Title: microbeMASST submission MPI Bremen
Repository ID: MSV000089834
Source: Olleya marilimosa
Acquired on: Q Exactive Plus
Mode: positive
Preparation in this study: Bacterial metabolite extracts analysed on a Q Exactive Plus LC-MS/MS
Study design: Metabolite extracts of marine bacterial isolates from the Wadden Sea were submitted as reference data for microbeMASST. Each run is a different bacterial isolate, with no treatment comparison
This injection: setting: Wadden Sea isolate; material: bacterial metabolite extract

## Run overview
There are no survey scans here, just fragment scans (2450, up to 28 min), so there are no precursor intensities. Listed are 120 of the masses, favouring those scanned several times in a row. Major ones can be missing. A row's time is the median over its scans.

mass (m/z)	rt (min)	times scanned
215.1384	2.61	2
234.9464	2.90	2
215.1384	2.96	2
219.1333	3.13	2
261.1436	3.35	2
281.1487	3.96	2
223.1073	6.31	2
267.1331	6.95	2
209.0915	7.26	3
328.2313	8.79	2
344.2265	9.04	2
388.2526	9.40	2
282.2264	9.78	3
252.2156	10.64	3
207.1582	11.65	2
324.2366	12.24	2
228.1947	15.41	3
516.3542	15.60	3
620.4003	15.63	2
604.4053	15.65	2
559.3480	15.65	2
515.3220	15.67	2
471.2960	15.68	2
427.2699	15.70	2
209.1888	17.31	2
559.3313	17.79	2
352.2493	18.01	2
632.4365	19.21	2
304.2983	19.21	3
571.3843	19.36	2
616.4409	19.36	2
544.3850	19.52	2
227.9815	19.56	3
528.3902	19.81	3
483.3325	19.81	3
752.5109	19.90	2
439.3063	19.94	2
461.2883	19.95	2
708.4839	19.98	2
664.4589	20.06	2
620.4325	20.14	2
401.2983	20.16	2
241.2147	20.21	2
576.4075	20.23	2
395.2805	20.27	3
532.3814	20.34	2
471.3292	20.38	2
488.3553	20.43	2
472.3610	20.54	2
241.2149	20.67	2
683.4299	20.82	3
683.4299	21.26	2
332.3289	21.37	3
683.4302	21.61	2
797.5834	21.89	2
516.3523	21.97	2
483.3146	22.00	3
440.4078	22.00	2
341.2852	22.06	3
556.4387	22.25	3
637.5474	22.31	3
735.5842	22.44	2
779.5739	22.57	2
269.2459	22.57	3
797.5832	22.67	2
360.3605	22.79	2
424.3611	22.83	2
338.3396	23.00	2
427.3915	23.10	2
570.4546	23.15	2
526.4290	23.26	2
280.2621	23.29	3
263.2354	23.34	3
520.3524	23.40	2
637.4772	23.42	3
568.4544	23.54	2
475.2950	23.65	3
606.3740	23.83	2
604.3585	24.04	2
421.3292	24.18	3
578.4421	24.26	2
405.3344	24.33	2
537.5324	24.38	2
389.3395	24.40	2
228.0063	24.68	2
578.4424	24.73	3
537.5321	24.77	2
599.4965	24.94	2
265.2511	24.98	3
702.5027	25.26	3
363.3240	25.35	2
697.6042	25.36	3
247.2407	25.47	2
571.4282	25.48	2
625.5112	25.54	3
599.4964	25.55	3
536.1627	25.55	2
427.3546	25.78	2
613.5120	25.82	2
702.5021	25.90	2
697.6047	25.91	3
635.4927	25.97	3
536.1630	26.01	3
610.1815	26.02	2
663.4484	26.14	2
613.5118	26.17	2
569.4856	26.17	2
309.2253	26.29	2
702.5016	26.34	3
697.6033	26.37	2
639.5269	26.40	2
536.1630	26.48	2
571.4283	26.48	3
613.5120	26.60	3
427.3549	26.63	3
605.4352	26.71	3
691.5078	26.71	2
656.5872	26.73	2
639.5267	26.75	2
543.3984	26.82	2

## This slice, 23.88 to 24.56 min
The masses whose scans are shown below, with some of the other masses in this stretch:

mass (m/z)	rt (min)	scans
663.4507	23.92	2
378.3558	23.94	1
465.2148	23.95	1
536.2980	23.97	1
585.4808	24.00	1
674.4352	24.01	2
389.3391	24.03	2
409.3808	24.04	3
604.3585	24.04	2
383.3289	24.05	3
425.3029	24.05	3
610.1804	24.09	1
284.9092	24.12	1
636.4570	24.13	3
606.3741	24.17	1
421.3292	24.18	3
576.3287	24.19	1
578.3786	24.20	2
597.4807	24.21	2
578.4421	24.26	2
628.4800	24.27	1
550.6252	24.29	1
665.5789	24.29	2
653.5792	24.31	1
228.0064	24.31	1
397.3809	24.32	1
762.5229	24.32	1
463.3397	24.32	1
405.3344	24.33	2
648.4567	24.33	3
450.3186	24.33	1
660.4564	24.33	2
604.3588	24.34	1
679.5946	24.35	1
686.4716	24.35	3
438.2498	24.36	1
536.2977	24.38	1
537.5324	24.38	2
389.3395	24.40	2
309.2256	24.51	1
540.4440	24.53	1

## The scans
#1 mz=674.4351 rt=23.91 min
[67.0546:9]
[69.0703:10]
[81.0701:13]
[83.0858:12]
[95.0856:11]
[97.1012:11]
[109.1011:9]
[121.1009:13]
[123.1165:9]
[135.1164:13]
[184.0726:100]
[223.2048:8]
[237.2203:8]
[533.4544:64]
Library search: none. Candidate ion formulas, none certain: C35H65NO9P+ 0.54. Under C35H65NO9P+: assigned ions: 533.4544 C34H61O4+, 237.2203 C16H29O+, 223.2048 C15H27O+, 184.0726 C5H15NO4P+, 135.1164 C10H15+, 123.1165 C9H15+, 121.1009 C9H13+, 109.1011 C8H13+, 97.1012 C7H13+, 95.0856 C7H11+, 83.0858 C6H11+, 81.0701 C6H9+, 69.0703 C5H9+, 67.0546 C5H7+.

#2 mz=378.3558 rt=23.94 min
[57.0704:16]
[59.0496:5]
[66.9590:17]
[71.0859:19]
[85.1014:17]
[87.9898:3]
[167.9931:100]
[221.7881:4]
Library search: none. No confident formula. Small ions: 85.1014 C6H13+, 71.0859 C5H11+, 57.0704 C4H9+.

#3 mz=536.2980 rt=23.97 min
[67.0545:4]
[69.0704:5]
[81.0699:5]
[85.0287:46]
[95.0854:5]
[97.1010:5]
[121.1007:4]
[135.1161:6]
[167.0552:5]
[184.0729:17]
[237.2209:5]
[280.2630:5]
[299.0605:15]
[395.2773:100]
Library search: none. Candidate ion formulas, none certain: C32H42NO6+ 0.68; C25H47NO9P+ 0.09. Under C32H42NO6+: assigned ions: 280.2630 C18H34NO+, 237.2209 C16H29O+, 167.0552 C5H11O6+, 135.1161 C10H15+, 97.1010 C7H13+, 95.0854 C7H11+, 85.0287 C4H5O2+, 81.0699 C6H9+, 69.0704 C5H9+, 67.0545 C5H7+.

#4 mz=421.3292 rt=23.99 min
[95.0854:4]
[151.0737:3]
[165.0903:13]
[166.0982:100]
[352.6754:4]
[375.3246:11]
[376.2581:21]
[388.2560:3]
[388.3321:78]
Best ion formula, uncertain: C26H45O4+.
Peaks: 375.3246: C25H43O2+ (CH2O2 lost); 166.0982: C10H14O2+•; 165.0903: C10H13O2+

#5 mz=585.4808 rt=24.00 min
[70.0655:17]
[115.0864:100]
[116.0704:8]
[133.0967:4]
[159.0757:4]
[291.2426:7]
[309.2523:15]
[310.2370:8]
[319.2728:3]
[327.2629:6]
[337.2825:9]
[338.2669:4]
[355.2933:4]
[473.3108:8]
Best ion formula, uncertain: C33H65N2O6+. This scan alone may not settle the call.
Peaks: 355.2933: C20H39N2O3+; 338.2669: C20H36NO3+; 337.2825: C20H37N2O2+; 327.2629: C18H35N2O3+; 310.2370: C18H32NO3+; 309.2523: C18H33N2O2+; 291.2426: C18H31N2O+; 159.0757: C6H11N2O3+; 116.0704: C5H10NO2+; 115.0864: C5H11N2O+; 70.0655: C4H8N+

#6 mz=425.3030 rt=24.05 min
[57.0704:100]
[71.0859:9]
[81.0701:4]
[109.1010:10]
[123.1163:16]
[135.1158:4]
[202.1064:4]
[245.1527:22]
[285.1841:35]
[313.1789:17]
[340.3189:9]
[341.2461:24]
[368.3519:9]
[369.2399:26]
Composition C28H41O3+; not identified further.
Peaks: 369.2399: C24H33O3+ (C4H8 lost); 341.2461: C23H33O2+ (C5H8O lost); 313.1789: C20H25O3+; 285.1841: C19H25O2+; 245.1527: C16H21O2+; 123.1163: C9H15+; 109.1010: C8H13+; 71.0859: C5H11+; 57.0704: C4H9+

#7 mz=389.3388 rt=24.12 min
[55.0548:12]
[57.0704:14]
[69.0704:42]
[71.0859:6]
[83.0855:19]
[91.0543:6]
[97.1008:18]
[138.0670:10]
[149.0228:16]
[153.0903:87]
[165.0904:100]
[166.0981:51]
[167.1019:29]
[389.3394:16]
Best ion formula, uncertain: C26H45O2+.
Chance of each structure for C26H44O2 [M+H]+: CCCCCCC=CCCCCCCCCCc1cc(OC)c(C)c(OC)c1 (in silico), p=11%; not listed, p=89%
Peaks: 389.3394: precursor; 166.0981: C10H14O2+•; 165.0904: C10H13O2+; 153.0903: C9H13O2+; 138.0670: C8H10O2+•; 97.1008: C7H13+; 91.0543: C7H7+; 83.0855: C6H11+; 71.0859: C5H11+; 69.0704: C5H9+; 57.0704: C4H9+; 55.0548: C4H7+

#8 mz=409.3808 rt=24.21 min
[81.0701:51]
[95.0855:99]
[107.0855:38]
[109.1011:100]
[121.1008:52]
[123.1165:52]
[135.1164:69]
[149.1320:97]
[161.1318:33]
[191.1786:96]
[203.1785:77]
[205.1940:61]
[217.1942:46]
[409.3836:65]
Composition C30H49+; not identified further.
Peaks: 409.3836: precursor; 217.1942: C16H25+; 205.1940: C15H25+; 203.1785: C15H23+; 191.1786: C14H23+; 161.1318: C12H17+; 149.1320: C11H17+; 135.1164: C10H15+; 123.1165: C9H15+; 121.1008: C9H13+; 109.1011: C8H13+; 107.0855: C8H11+; 95.0855: C7H11+; 81.0701: C6H9+

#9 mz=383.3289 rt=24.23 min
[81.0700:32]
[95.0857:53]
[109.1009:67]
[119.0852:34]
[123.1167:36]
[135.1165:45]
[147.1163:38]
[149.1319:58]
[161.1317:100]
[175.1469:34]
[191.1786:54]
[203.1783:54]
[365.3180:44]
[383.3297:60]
Composition C27H43O+; not identified further.
Peaks: 383.3297: precursor; 365.3180: C27H41+ (H2O lost); 203.1783: C15H23+; 191.1786: C14H23+; 175.1469: C13H19+; 161.1317: C12H17+; 149.1319: C11H17+; 147.1163: C11H15+; 135.1165: C10H15+; 123.1167: C9H15+; 119.0852: C9H11+; 109.1009: C8H13+; 95.0857: C7H11+; 81.0700: C6H9+

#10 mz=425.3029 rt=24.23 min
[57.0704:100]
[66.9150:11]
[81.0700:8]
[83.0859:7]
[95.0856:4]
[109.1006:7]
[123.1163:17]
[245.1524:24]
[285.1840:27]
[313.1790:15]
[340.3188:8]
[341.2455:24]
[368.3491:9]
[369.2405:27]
Composition C28H41O3+; not identified further.
Peaks: 369.2405: C24H33O3+ (C4H8 lost); 341.2455: C23H33O2+ (C5H8O lost); 313.1790: C20H25O3+; 285.1840: C19H25O2+; 245.1524: C16H21O2+; 123.1163: C9H15+; 109.1006: C8H13+; 83.0859: C6H11+; 81.0700: C6H9+; 57.0704: C4H9+

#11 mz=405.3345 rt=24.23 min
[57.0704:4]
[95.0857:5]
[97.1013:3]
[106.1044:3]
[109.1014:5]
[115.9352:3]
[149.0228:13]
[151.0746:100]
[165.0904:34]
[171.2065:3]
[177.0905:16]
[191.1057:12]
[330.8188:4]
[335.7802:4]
Best ion formula, uncertain: C26H45O3+.
Peaks: 191.1057: C12H15O2+; 177.0905: C11H13O2+; 165.0904: C10H13O2+; 151.0746: C9H11O2+; 109.1014: C8H13+; 95.0857: C7H11+; 57.0704: C4H9+

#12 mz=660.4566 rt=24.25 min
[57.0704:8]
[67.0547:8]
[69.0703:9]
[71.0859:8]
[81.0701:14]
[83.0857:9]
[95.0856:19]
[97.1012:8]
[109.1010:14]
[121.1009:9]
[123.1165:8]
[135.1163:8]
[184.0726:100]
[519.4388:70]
Composition C35H67NO8P+; not identified further.
Peaks: 519.4388: C33H59O4+; 184.0726: C5H15NO4P+; 135.1163: C10H15+; 123.1165: C9H15+; 121.1009: C9H13+; 109.1010: C8H13+; 97.1012: C7H13+; 95.0856: C7H11+; 83.0857: C6H11+; 81.0701: C6H9+; 71.0859: C5H11+; 69.0703: C5H9+; 67.0547: C5H7+; 57.0704: C4H9+

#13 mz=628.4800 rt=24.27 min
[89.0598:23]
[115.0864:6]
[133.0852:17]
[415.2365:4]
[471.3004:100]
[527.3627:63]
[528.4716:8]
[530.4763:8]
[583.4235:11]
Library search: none. No confident formula. Neutral losses: C2H7N to 583.4235. Small ions: 115.0864 C5H11N2O+, 89.0598 C4H9O2+.

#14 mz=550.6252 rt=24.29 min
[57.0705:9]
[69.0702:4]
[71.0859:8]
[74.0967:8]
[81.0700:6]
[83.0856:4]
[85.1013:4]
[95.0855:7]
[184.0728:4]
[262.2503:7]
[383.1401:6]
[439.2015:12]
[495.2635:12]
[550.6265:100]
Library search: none. No confident formula. Small ions: 95.0855 C7H11+, 85.1013 C6H13+, 83.0856 C6H11+, 81.0700 C6H9+, 74.0967 C4H12N+, 71.0859 C5H11+, 69.0702 C5H9+, 57.0705 C4H9+.

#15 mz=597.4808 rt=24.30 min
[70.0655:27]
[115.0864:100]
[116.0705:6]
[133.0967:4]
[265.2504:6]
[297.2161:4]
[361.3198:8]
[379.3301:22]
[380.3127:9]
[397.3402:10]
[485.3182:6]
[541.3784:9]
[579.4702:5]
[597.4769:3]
Best ion formula, uncertain: C34H65N2O6+.
Peaks: 597.4769: precursor; 579.4702: C34H63N2O5+ (H2O lost); 397.3402: C23H45N2O3+; 379.3301: C23H43N2O2+; 361.3198: C23H41N2O+; 133.0967: C5H13N2O2+; 116.0705: C5H10NO2+; 115.0864: C5H11N2O+; 70.0655: C4H8N+

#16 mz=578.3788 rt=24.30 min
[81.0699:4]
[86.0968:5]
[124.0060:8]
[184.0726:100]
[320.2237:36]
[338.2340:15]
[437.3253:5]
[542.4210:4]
C29H57NO8P+; most likely C29H56NO8P as [M+H]+. No structure assigned.
Peaks: 437.3253: C26H45O5+; 184.0726: C5H15NO4P+; 86.0968: C5H12N+

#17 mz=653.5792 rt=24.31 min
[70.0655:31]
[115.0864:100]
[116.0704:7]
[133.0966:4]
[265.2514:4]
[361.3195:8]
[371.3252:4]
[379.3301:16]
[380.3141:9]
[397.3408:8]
C39H77N2O5+; most likely C39H76N2O5 as [M+H]+. No structure assigned.
Chance of each structure for C39H76N2O5 [M+H]+: CCCCCCCCCCCCCCCC(=O)OC(CCCCCCCCCCCCCCC)CC(=O)NC(CCCN)C(=O)O, p=45%; not listed, p=55%
Peaks: 397.3408: C23H45N2O3+; 380.3141: C23H42NO3+; 379.3301: C23H43N2O2+; 371.3252: C21H43N2O3+; 116.0704: C5H10NO2+; 115.0864: C5H11N2O+; 70.0655: C4H8N+

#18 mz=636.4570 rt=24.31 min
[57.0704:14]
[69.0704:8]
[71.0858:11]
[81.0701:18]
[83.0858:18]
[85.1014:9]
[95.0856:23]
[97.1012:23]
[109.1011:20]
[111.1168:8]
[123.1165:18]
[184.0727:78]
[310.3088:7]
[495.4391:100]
Composition C33H67NO8P+; not identified further.
Peaks: 495.4391: C31H59O4+; 310.3088: C20H40NO+; 184.0727: C5H15NO4P+; 123.1165: C9H15+; 111.1168: C8H15+; 109.1011: C8H13+; 97.1012: C7H13+; 95.0856: C7H11+; 85.1014: C6H13+; 83.0858: C6H11+; 81.0701: C6H9+; 71.0858: C5H11+; 69.0704: C5H9+; 57.0704: C4H9+

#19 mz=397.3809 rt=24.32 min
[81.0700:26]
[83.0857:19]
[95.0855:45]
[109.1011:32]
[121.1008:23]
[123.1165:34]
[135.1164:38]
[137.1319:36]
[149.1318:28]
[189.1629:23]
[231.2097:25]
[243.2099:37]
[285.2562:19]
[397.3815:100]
Composition C29H49+; not identified further. Likely class: Steroids and steroid derivatives.
Peaks: 397.3815: precursor; 285.2562: C21H33+; 243.2099: C18H27+; 231.2097: C17H27+; 189.1629: C14H21+; 149.1318: C11H17+; 137.1319: C10H17+; 135.1164: C10H15+; 123.1165: C9H15+; 121.1008: C9H13+; 109.1011: C8H13+; 95.0855: C7H11+; 83.0857: C6H11+; 81.0700: C6H9+

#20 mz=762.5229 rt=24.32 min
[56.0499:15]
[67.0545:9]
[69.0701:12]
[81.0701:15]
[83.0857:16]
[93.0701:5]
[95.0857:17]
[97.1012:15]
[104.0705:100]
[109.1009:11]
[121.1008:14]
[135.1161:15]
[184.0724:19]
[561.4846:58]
Best ion formula, uncertain: C40H77NO10P+. This ion alone may not settle the call.
Peaks: 561.4846: C36H65O4+; 184.0724: C5H15NO4P+; 135.1161: C10H15+; 121.1008: C9H13+; 109.1009: C8H13+; 104.0705: C4H10NO2+; 97.1012: C7H13+; 95.0857: C7H11+; 93.0701: C7H9+; 83.0857: C6H11+; 81.0701: C6H9+; 69.0701: C5H9+; 67.0545: C5H7+; 56.0499: C3H6N+

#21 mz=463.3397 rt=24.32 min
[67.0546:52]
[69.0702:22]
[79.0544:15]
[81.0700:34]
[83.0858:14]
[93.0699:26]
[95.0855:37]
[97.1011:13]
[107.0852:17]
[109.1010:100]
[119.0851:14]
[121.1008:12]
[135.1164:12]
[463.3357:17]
Composition C28H47O5+; not identified further.
Peaks: 463.3357: precursor; 135.1164: C10H15+; 121.1008: C9H13+; 119.0851: C9H11+; 109.1010: C8H13+; 107.0852: C8H11+; 97.1011: C7H13+; 95.0855: C7H11+; 93.0699: C7H9+; 83.0858: C6H11+; 81.0700: C6H9+; 79.0544: C6H7+; 69.0702: C5H9+; 67.0546: C5H7+

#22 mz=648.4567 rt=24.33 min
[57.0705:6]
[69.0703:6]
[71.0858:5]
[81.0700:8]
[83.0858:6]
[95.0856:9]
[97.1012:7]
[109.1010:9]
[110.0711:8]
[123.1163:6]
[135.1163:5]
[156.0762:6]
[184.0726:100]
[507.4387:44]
Composition C34H67NO8P+; not identified further.
Peaks: 507.4387: C32H59O4+; 184.0726: C5H15NO4P+; 135.1163: C10H15+; 123.1163: C9H15+; 109.1010: C8H13+; 97.1012: C7H13+; 95.0856: C7H11+; 83.0858: C6H11+; 81.0700: C6H9+; 71.0858: C5H11+; 69.0703: C5H9+; 57.0705: C4H9+

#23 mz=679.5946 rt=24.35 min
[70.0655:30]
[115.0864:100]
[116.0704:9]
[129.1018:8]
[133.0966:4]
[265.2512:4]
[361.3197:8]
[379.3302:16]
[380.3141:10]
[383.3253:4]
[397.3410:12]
C41H79N2O5+; most likely C41H78N2O5 as [M+H]+. No structure assigned. Likely class: Carboxylic acids and derivatives.
Chance of each structure for C41H78N2O5 [M+H]+: CCCCCCCCC=CCCCCCCCC(=O)OC(CCCCCCCCCCCCCCC)CC(=O)NC(CCCN)C(=O)O (in silico), p=13%; CCCCCCCCC=CCCCCCCCC(=O)OC(CCCCCCCCC)CCCCCCCC(=O)NC(CCCN)C(=O)O, p=6%; CCCCCCCCC=CCCCCCCCC(=O)OC(CCCCCC)CCCCCCCCCCC(=O)NC(CCCN)C(=O)O (in silico), p=3%; not listed, p=78%
Peaks: 397.3410: C23H45N2O3+; 383.3253: C22H43N2O3+; 380.3141: C23H42NO3+; 379.3302: C23H43N2O2+; 361.3197: C23H41N2O+; 129.1018: C6H13N2O+; 116.0704: C5H10NO2+; 115.0864: C5H11N2O+; 70.0655: C4H8N+

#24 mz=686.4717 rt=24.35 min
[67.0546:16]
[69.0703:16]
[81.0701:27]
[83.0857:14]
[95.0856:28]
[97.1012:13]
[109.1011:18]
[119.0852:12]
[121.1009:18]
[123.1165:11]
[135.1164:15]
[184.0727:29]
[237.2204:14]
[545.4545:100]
Composition C37H69NO8P+; not identified further.
Peaks: 545.4545: C35H61O4+; 237.2204: C16H29O+; 184.0727: C5H15NO4P+; 135.1164: C10H15+; 123.1165: C9H15+; 121.1009: C9H13+; 119.0852: C9H11+; 109.1011: C8H13+; 97.1012: C7H13+; 95.0856: C7H11+; 83.0857: C6H11+; 81.0701: C6H9+; 69.0703: C5H9+; 67.0546: C5H7+

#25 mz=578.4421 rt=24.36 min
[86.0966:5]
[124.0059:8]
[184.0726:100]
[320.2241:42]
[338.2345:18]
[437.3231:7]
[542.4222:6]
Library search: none. Candidate ion formulas, none certain: C31H64NO6S+ 0.23.

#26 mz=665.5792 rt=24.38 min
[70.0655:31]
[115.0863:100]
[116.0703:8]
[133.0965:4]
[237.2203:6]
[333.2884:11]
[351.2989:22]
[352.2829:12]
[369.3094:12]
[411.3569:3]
C40H77N2O5+; most likely C40H76N2O5 as [M+H]+. No structure assigned. Likely class: Carboxylic acids and derivatives.
Chance of each structure for C40H76N2O5 [M+H]+: CCCCCCCCCCCCCC(CC(=O)NC(CCCN)C(=O)O)OC(=O)CCCCCCCCCC1CC1CCCCCC, p=47%; CCCCCCCCCC=CCCCCCCCC(=O)OC(CCCCCCCC)CCCCCCC(=O)NC(CCCN)C(=O)O, p=12%; CCCCCCC=CCCCCCCCC(=O)OC(CCCCCCCCCC)CCCCCCCC(=O)NC(CCCN)C(=O)O, p=3%; not listed, p=38%
Peaks: 369.3094: C21H41N2O3+; 352.2829: C21H38NO3+; 351.2989: C21H39N2O2+; 333.2884: C21H37N2O+; 237.2203: C16H29O+; 116.0703: C5H10NO2+; 115.0863: C5H11N2O+; 70.0655: C4H8N+

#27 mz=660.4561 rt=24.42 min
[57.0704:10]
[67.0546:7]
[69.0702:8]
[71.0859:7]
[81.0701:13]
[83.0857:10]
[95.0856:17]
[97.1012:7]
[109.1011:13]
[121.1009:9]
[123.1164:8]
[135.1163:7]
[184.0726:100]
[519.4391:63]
Composition C35H67NO8P+; not identified further.
Peaks: 519.4391: C33H59O4+; 184.0726: C5H15NO4P+; 135.1163: C10H15+; 123.1164: C9H15+; 121.1009: C9H13+; 109.1011: C8H13+; 97.1012: C7H13+; 95.0856: C7H11+; 83.0857: C6H11+; 81.0701: C6H9+; 71.0859: C5H11+; 69.0702: C5H9+; 67.0546: C5H7+; 57.0704: C4H9+

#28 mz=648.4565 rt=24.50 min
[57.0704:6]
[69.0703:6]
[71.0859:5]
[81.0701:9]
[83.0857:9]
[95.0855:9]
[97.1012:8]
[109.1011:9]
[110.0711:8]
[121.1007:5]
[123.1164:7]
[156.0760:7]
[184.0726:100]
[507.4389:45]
Composition C34H67NO8P+; not identified further.
Peaks: 507.4389: C32H59O4+; 184.0726: C5H15NO4P+; 123.1164: C9H15+; 121.1007: C9H13+; 109.1011: C8H13+; 97.1012: C7H13+; 95.0855: C7H11+; 83.0857: C6H11+; 81.0701: C6H9+; 71.0859: C5H11+; 69.0703: C5H9+; 57.0704: C4H9+

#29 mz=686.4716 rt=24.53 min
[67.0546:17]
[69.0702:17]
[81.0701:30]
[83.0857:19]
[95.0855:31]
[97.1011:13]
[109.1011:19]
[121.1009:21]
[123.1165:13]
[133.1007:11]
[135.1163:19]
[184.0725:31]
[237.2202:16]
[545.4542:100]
Composition C37H69NO8P+; not identified further.
Peaks: 545.4542: C35H61O4+; 237.2202: C16H29O+; 184.0725: C5H15NO4P+; 135.1163: C10H15+; 133.1007: C10H13+; 123.1165: C9H15+; 121.1009: C9H13+; 109.1011: C8H13+; 97.1011: C7H13+; 95.0855: C7H11+; 83.0857: C6H11+; 81.0701: C6H9+; 69.0702: C5H9+; 67.0546: C5H7+

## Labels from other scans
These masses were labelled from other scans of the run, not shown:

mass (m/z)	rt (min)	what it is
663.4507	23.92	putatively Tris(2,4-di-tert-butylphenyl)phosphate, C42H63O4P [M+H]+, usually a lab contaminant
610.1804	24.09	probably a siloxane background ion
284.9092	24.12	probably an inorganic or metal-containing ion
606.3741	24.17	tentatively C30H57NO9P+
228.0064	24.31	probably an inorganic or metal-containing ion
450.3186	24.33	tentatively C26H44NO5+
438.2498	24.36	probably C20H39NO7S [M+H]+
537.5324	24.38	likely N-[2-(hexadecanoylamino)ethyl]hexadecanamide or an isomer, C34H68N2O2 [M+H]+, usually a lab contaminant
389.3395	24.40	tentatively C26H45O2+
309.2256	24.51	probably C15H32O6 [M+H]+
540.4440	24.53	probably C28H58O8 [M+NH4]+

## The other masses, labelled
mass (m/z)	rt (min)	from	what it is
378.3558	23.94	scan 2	unknown
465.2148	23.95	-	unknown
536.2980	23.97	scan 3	unknown
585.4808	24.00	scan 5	tentatively C33H65N2O6+
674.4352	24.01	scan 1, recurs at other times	unknown (perhaps background, or a peak's tail)
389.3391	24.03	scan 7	tentatively C26H45O2+
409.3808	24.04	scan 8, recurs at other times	C30H49+ (perhaps background, or a peak's tail)
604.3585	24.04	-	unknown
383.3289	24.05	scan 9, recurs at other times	C27H43O+ (perhaps background, or a peak's tail)
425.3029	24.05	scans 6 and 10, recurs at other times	C28H41O3+ (perhaps background, or a peak's tail)
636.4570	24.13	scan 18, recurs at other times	C33H67NO8P+ (perhaps background, or a peak's tail)
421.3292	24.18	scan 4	tentatively C26H45O4+
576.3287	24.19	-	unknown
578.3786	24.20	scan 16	probably C29H56NO8P [M+H]+
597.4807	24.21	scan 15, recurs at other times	tentatively C34H65N2O6+ (perhaps background, or a peak's tail)
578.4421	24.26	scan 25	unknown
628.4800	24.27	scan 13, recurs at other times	unknown (perhaps background, or a peak's tail)
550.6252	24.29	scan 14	unknown
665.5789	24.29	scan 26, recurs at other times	probably C40H76N2O5 [M+H]+ (perhaps background, or a peak's tail)
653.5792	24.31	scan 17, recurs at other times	probably C39H76N2O5 [M+H]+ (perhaps background, or a peak's tail)
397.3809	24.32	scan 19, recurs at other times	C29H49+ (perhaps background, or a peak's tail)
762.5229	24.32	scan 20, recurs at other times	tentatively C40H77NO10P+ (perhaps background, or a peak's tail)
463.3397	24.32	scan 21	C28H47O5+
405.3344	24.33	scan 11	tentatively C26H45O3+
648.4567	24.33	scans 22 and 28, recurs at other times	C34H67NO8P+ (perhaps background, or a peak's tail)
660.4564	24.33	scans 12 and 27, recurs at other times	C35H67NO8P+ (perhaps background, or a peak's tail)
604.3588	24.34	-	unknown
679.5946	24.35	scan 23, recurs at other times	probably C41H78N2O5 [M+H]+ (perhaps background, or a peak's tail)
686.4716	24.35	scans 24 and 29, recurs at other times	C37H69NO8P+ (perhaps background, or a peak's tail)
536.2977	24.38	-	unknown